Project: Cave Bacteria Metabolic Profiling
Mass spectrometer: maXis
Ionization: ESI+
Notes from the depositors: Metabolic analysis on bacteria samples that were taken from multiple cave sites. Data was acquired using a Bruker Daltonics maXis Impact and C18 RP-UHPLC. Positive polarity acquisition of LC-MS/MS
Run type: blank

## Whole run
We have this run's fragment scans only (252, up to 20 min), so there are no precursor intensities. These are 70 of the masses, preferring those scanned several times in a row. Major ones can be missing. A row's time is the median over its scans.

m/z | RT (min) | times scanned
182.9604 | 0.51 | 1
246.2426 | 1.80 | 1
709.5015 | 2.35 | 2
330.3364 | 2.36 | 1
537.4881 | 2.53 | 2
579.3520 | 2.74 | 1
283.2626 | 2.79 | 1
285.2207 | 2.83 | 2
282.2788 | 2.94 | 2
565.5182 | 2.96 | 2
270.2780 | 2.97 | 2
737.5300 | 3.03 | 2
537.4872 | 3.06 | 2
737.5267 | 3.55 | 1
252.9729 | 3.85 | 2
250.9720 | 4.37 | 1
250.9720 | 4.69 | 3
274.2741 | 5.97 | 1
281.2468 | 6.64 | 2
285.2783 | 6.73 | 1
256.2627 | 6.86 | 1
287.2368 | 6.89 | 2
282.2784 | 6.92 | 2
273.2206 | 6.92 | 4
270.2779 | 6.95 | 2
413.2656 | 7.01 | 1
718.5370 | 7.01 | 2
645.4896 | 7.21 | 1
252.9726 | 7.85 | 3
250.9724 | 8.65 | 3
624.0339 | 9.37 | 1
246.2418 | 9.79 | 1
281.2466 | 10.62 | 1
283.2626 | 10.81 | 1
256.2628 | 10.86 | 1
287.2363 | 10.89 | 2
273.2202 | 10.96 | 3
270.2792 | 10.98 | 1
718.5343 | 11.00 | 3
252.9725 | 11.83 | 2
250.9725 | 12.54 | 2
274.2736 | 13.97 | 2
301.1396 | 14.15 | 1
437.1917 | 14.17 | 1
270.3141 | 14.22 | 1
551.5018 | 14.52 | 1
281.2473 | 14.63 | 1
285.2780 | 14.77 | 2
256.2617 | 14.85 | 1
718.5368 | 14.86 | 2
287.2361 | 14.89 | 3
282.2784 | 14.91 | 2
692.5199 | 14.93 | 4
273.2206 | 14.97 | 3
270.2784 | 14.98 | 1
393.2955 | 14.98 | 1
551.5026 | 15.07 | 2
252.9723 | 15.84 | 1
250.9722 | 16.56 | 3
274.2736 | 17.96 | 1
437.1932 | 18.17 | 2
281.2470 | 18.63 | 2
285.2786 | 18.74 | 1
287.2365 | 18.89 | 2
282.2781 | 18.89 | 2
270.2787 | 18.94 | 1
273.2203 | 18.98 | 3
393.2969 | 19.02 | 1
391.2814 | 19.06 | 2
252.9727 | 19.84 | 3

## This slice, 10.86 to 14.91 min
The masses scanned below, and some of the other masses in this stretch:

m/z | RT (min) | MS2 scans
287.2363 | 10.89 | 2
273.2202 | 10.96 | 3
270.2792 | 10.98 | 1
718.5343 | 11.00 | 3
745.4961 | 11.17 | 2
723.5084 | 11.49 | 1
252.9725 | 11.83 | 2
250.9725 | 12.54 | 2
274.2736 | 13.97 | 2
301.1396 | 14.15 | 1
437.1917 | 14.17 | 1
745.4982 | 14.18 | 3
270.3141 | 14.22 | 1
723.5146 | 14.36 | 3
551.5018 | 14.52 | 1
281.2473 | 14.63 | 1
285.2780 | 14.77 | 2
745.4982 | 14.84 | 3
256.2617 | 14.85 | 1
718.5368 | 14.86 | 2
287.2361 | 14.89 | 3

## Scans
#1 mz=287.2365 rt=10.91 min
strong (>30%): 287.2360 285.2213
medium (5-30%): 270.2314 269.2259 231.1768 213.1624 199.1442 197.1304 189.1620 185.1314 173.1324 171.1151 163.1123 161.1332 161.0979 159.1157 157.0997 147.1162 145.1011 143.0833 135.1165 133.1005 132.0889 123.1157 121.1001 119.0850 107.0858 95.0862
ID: Composition C20H31O+; not identified further.
Peak assignments:
  287.2360 C20H31O+ precursor
  269.2259 C20H29+ loss of H2O
  231.1768 C16H23O+ loss of C4H8
  213.1624 C16H21+ loss of C4H10O
  189.1620 C14H21+ loss of C6H10O
  185.1314 C14H17+
  173.1324 C13H17+
  171.1151 C13H15+
  163.1123 C11H15O+
  161.1332 C12H17+
  161.0979 C11H13O+
  159.1157 C12H15+
  157.0997 C12H13+
  147.1162 C11H15+
  145.1011 C11H13+
  135.1165 C10H15+
  133.1005 C10H13+
  123.1157 C9H15+
  121.1001 C9H13+
  119.0850 C9H11+
  107.0858 C8H11+
  95.0862 C7H11+

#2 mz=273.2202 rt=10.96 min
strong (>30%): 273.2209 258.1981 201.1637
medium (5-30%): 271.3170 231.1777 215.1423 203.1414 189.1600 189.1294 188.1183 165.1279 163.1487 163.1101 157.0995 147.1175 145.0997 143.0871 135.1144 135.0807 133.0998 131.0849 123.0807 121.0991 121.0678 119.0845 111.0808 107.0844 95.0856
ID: Ion formula probably C19H29O+.
Peak assignments:
  273.2209 C19H29O+ precursor
  215.1423 C15H19O+ loss of C4H10
  203.1414 C14H19O+ loss of C5H10
  201.1637 C15H21+ loss of C4H8O
  189.1294 C13H17O+ loss of C6H12
  165.1279 C11H17O+
  163.1487 C12H19+
  163.1101 C11H15O+
  157.0995 C12H13+
  147.1175 C11H15+
  145.0997 C11H13+
  143.0871 C11H11+
  135.0807 C9H11O+
  133.0998 C10H13+
  131.0849 C10H11+
  123.0807 C8H11O+
  119.0845 C9H11+
  111.0808 C7H11O+
  107.0844 C8H11+
  95.0856 C7H11+

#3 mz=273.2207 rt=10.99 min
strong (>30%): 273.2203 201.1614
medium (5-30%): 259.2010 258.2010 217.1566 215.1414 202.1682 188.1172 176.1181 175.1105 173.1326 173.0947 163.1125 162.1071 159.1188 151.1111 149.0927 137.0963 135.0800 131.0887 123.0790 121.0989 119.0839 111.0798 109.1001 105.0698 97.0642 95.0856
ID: Ion formula probably C19H29O+.
Peak assignments:
  273.2203 C19H29O+ precursor
  217.1566 C15H21O+ loss of C4H8
  215.1414 C15H19O+ loss of C4H10
  175.1105 C12H15O+ loss of C7H14
  173.1326 C13H17+
  173.0947 C12H13O+
  163.1125 C11H15O+
  159.1188 C12H15+
  151.1111 C10H15O+
  137.0963 C9H13O+
  135.0800 C9H11O+
  123.0790 C8H11O+
  119.0839 C9H11+
  111.0798 C7H11O+
  109.1001 C8H13+
  105.0698 C8H9+
  97.0642 C6H9O+
  95.0856 C7H11+

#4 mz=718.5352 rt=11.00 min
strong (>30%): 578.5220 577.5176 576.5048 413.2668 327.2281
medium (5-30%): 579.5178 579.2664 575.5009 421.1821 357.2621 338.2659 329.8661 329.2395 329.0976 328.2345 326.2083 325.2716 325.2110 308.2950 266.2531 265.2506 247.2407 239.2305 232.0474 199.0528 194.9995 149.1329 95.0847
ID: Fragments are those of a phosphatidylethanolamine. Mass fits PE 34:1, C39H76NO8P, as [M+H]+.
Peak assignments:
  579.5178 C33H72O5P+
  577.5176 C37H69O4+
  413.2668 C19H42O7P+
  338.2659 C20H36NO3+
  327.2281 C15H36O5P+
  325.2716 C20H37O3+
  308.2950 C20H38NO+
  265.2506 C18H33O+
  247.2407 C18H31+
  149.1329 C11H17+
  95.0847 C7H11+

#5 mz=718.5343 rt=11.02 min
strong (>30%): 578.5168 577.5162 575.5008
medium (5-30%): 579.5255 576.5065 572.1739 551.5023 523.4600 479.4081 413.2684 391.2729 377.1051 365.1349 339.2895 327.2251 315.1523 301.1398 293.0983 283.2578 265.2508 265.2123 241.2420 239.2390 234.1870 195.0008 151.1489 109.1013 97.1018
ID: Level 3: PE 34:1 | C39H76NO8P | [M+H]+.
Peak assignments:
  577.5162 C37H69O4+
  576.5065 C33H71NO4P+
  551.5023 C35H67O4+
  479.4081 C30H55O4+
  413.2684 C19H42O7P+
  339.2895 C21H39O3+
  301.1398 C11H26O7P+
  265.2508 C18H33O+
  239.2390 C16H31O+
  234.1870 C15H24NO+
  151.1489 C11H19+
  109.1013 C8H13+
  97.1018 C7H13+

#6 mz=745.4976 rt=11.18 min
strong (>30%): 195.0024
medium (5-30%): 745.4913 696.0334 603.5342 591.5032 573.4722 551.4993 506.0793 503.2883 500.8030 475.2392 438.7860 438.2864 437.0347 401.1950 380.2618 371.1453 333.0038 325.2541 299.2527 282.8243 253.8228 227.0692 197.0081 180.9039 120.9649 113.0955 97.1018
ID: Likely formula C38H75O10P ([M+Na]+, ion C38H75NaO10P+). Class: Glycerophospholipids.
Peak assignments:
  745.4913 C38H75NaO10P+ precursor
  603.5342 C37H72NaO4+
  475.2392 C21H41NaO8P+
  195.0024 C3H9NaO6P+
  113.0955 C7H13O+
  97.1018 C7H13+

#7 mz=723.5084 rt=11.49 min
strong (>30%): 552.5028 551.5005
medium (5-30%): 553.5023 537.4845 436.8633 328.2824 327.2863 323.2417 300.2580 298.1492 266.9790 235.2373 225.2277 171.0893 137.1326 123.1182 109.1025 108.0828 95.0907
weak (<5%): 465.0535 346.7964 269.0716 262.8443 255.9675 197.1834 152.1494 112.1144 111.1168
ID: Ion formula probably C38H76O10P+.
Peak assignments:
  327.2863 C20H39O3+
  323.2417 C16H35O6+
  137.1326 C10H17+
  123.1182 C9H15+
  111.1168 C8H15+
  109.1025 C8H13+

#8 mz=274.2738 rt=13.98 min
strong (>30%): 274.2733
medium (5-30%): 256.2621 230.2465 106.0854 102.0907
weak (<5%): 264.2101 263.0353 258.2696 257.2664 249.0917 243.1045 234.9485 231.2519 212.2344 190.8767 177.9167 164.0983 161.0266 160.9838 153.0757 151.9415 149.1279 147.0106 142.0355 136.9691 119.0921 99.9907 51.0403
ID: Likely formula C16H35NO2 ([M+H]+, ion C16H36NO2+).
Ranked candidates:
  Palmitic acid, CCCCCCCCCCCCCCCC(=O)O as [M+NH4]+, p=13%
  Lauryldiethanolamine, CCCCCCCCCCCCN(CCO)CCO as [M+H]+, p=3%
  none of these, p=84%
Peak assignments:
  274.2733 C16H36NO2+ precursor
  256.2621 C16H34NO+ loss of H2O
  230.2465 C14H32NO+ loss of C2H4O
  106.0854 C4H12NO2+
  102.0907 C5H12NO+

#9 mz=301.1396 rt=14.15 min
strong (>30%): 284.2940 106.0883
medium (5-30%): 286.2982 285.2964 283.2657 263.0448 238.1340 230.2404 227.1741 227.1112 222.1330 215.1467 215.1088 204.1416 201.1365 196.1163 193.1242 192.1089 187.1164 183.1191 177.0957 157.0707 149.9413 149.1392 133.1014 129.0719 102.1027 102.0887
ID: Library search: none. Formula: undetermined. Fragments with one fitting formula: 149.1392 C5H17N4O+, 102.1027 C4H12N3+.

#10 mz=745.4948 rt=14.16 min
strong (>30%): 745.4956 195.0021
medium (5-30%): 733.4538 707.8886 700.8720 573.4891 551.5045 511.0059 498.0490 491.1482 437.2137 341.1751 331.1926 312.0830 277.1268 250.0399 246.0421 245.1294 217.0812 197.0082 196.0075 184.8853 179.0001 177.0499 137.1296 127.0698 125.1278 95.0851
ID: Ion formula probably C38H75NaO10P+.
Peak assignments:
  745.4956 C38H75NaO10P+ precursor
  331.1926 C20H27O4+
  195.0021 C3H9NaO6P+

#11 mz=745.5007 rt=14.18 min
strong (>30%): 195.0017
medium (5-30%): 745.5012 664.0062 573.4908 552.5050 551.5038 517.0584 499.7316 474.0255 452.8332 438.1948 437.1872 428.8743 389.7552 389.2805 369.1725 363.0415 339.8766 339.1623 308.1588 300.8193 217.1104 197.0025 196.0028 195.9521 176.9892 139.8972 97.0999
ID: Likely formula C38H75O10P ([M+Na]+, ion C38H75NaO10P+). Class: Glycerophospholipids.
Peak assignments:
  745.5012 C38H75NaO10P+ precursor
  437.1872 C17H35NaO9P+
  97.0999 C7H13+

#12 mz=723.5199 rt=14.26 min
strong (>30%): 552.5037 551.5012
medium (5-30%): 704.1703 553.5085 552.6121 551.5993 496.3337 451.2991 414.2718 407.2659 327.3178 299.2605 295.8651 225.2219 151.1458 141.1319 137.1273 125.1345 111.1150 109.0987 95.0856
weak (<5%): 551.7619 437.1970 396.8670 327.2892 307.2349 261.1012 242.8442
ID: Likely formula C38H75O10P ([M+H]+, ion C38H76O10P+). Class: Glycerophospholipids.
Peak assignments:
  327.2892 C20H39O3+
  299.2605 C18H35O3+
  225.2219 C15H29O+
  125.1345 C9H17+
  111.1150 C8H15+
  95.0856 C7H11+

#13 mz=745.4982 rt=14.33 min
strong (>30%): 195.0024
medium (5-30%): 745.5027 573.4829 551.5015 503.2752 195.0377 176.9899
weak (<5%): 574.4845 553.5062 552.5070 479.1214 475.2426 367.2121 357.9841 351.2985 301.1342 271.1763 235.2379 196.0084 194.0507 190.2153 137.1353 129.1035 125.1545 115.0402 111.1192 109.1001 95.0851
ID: Likely formula C38H75O10P ([M+Na]+, ion C38H75NaO10P+). Class: Glycerophospholipids.
Peak assignments:
  745.5027 C38H75NaO10P+ precursor
  503.2752 C23H45NaO8P+
  475.2426 C21H41NaO8P+
  195.0024 C3H9NaO6P+

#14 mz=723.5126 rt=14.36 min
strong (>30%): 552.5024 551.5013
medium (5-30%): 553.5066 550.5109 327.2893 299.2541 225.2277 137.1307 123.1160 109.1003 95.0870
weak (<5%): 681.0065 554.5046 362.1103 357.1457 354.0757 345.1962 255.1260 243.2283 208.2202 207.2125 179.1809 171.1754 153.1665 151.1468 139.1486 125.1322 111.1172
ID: Likely formula C38H75O10P ([M+H]+, ion C38H76O10P+). Class: Glycerophospholipids.
Peak assignments:
  327.2893 C20H39O3+
  207.2125 C15H27+
  179.1809 C13H23+
  137.1307 C10H17+
  123.1160 C9H15+
  111.1172 C8H15+
  109.1003 C8H13+
  95.0870 C7H11+

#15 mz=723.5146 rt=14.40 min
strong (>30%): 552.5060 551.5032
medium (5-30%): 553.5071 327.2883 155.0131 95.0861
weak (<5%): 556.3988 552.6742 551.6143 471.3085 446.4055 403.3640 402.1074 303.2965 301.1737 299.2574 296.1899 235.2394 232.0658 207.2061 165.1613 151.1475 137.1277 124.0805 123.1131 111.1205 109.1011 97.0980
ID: Likely formula C38H75O10P ([M+H]+, ion C38H76O10P+). Class: Glycerophospholipids.
Peak assignments:
  551.5032 C35H67O4+
  327.2883 C20H39O3+
  299.2574 C18H35O3+
  109.1011 C8H13+
  95.0861 C7H11+

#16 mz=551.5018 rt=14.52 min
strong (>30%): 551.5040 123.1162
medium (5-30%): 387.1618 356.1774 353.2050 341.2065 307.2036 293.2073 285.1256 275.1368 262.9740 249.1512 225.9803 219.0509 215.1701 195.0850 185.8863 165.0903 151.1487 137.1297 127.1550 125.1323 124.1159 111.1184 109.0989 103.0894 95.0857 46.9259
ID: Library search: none. Formula: undetermined. Fragments with one fitting formula: 125.1323 C9H17+, 111.1184 C8H15+.

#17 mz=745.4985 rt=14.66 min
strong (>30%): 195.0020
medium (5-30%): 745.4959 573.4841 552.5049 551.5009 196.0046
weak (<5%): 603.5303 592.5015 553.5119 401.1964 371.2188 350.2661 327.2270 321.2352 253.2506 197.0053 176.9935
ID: Likely formula C38H75O10P ([M+Na]+, ion C38H75NaO10P+). Class: Glycerophospholipids.
Peak assignments:
  745.4959 C38H75NaO10P+ precursor
  195.0020 C3H9NaO6P+

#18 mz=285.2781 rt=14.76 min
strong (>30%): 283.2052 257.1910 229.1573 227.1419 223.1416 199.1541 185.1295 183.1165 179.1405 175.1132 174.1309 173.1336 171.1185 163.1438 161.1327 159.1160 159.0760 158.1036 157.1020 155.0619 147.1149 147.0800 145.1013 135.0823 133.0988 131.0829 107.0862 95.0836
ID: Ion formula probably C18H37O2+. A better scan would help confirm this. Much of the strong signal is not assigned to this ion.

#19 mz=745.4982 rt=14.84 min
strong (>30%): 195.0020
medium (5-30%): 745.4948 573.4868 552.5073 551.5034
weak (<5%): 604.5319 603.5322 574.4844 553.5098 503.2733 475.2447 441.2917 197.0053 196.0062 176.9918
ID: Likely formula C38H75O10P ([M+Na]+, ion C38H75NaO10P+). Class: Glycerophospholipids.
Peak assignments:
  745.4948 C38H75NaO10P+ precursor
  603.5322 C37H72NaO4+
  195.0020 C3H9NaO6P+

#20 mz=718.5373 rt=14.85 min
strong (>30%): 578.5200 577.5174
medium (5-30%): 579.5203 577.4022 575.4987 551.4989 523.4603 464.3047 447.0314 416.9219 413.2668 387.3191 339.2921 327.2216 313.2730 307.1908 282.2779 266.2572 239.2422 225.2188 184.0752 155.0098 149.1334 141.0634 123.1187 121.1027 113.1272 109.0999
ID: Composition C39H77NO8P+; not identified further. Class: Glycerophospholipids.
Peak assignments:
  577.5174 C37H69O4+
  413.2668 C19H42O7P+
  313.2730 C19H37O3+
  307.1908 C18H27O4+
  282.2779 C18H36NO+
  225.2188 C15H29O+
  155.0098 C3H8O5P+
  149.1334 C11H17+
  123.1187 C9H15+
  121.1027 C9H13+
  109.0999 C8H13+

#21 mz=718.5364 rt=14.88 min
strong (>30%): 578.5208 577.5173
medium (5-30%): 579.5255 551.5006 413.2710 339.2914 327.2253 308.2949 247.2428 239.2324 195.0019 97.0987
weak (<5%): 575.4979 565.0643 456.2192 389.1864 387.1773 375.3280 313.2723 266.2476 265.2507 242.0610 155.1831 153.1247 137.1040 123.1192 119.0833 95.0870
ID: Level 3: PE 34:1 | C39H76NO8P | [M+H]+.
Peak assignments:
  577.5173 C37H69O4+
  375.3280 C25H43O2+
  339.2914 C21H39O3+
  313.2723 C19H37O3+
  308.2949 C20H38NO+
  266.2476 C17H32NO+
  265.2507 C18H33O+
  247.2428 C18H31+

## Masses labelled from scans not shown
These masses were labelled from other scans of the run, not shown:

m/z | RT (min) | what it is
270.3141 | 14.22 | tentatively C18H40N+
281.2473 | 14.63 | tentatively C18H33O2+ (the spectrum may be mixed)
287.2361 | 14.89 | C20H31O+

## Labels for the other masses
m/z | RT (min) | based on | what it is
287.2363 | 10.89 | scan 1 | C20H31O+
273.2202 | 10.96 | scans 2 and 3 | tentatively C19H29O+
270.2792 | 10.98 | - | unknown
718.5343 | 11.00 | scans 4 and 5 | PE 34:1, C39H76NO8P [M+H]+
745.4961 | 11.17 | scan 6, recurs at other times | probably C38H75O10P [M+Na]+ (perhaps background, or a peak's tail)
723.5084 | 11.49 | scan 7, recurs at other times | tentatively C38H76O10P+ (perhaps background, or a peak's tail)
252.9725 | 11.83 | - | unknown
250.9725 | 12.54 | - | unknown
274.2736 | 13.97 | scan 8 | probably C16H35NO2 [M+H]+
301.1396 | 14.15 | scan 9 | unknown
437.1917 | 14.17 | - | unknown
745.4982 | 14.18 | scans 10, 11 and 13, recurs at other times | probably C38H75O10P [M+Na]+ (perhaps background, or a peak's tail)
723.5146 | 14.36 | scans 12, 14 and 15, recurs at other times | probably C38H75O10P [M+H]+ (perhaps background, or a peak's tail)
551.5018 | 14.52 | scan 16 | unknown
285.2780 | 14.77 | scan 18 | tentatively C18H37O2+ (the spectrum may be mixed)
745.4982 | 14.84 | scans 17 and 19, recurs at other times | probably C38H75O10P [M+Na]+ (perhaps background, or a peak's tail)
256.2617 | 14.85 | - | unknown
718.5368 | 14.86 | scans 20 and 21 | PE 34:1, C39H76NO8P [M+H]+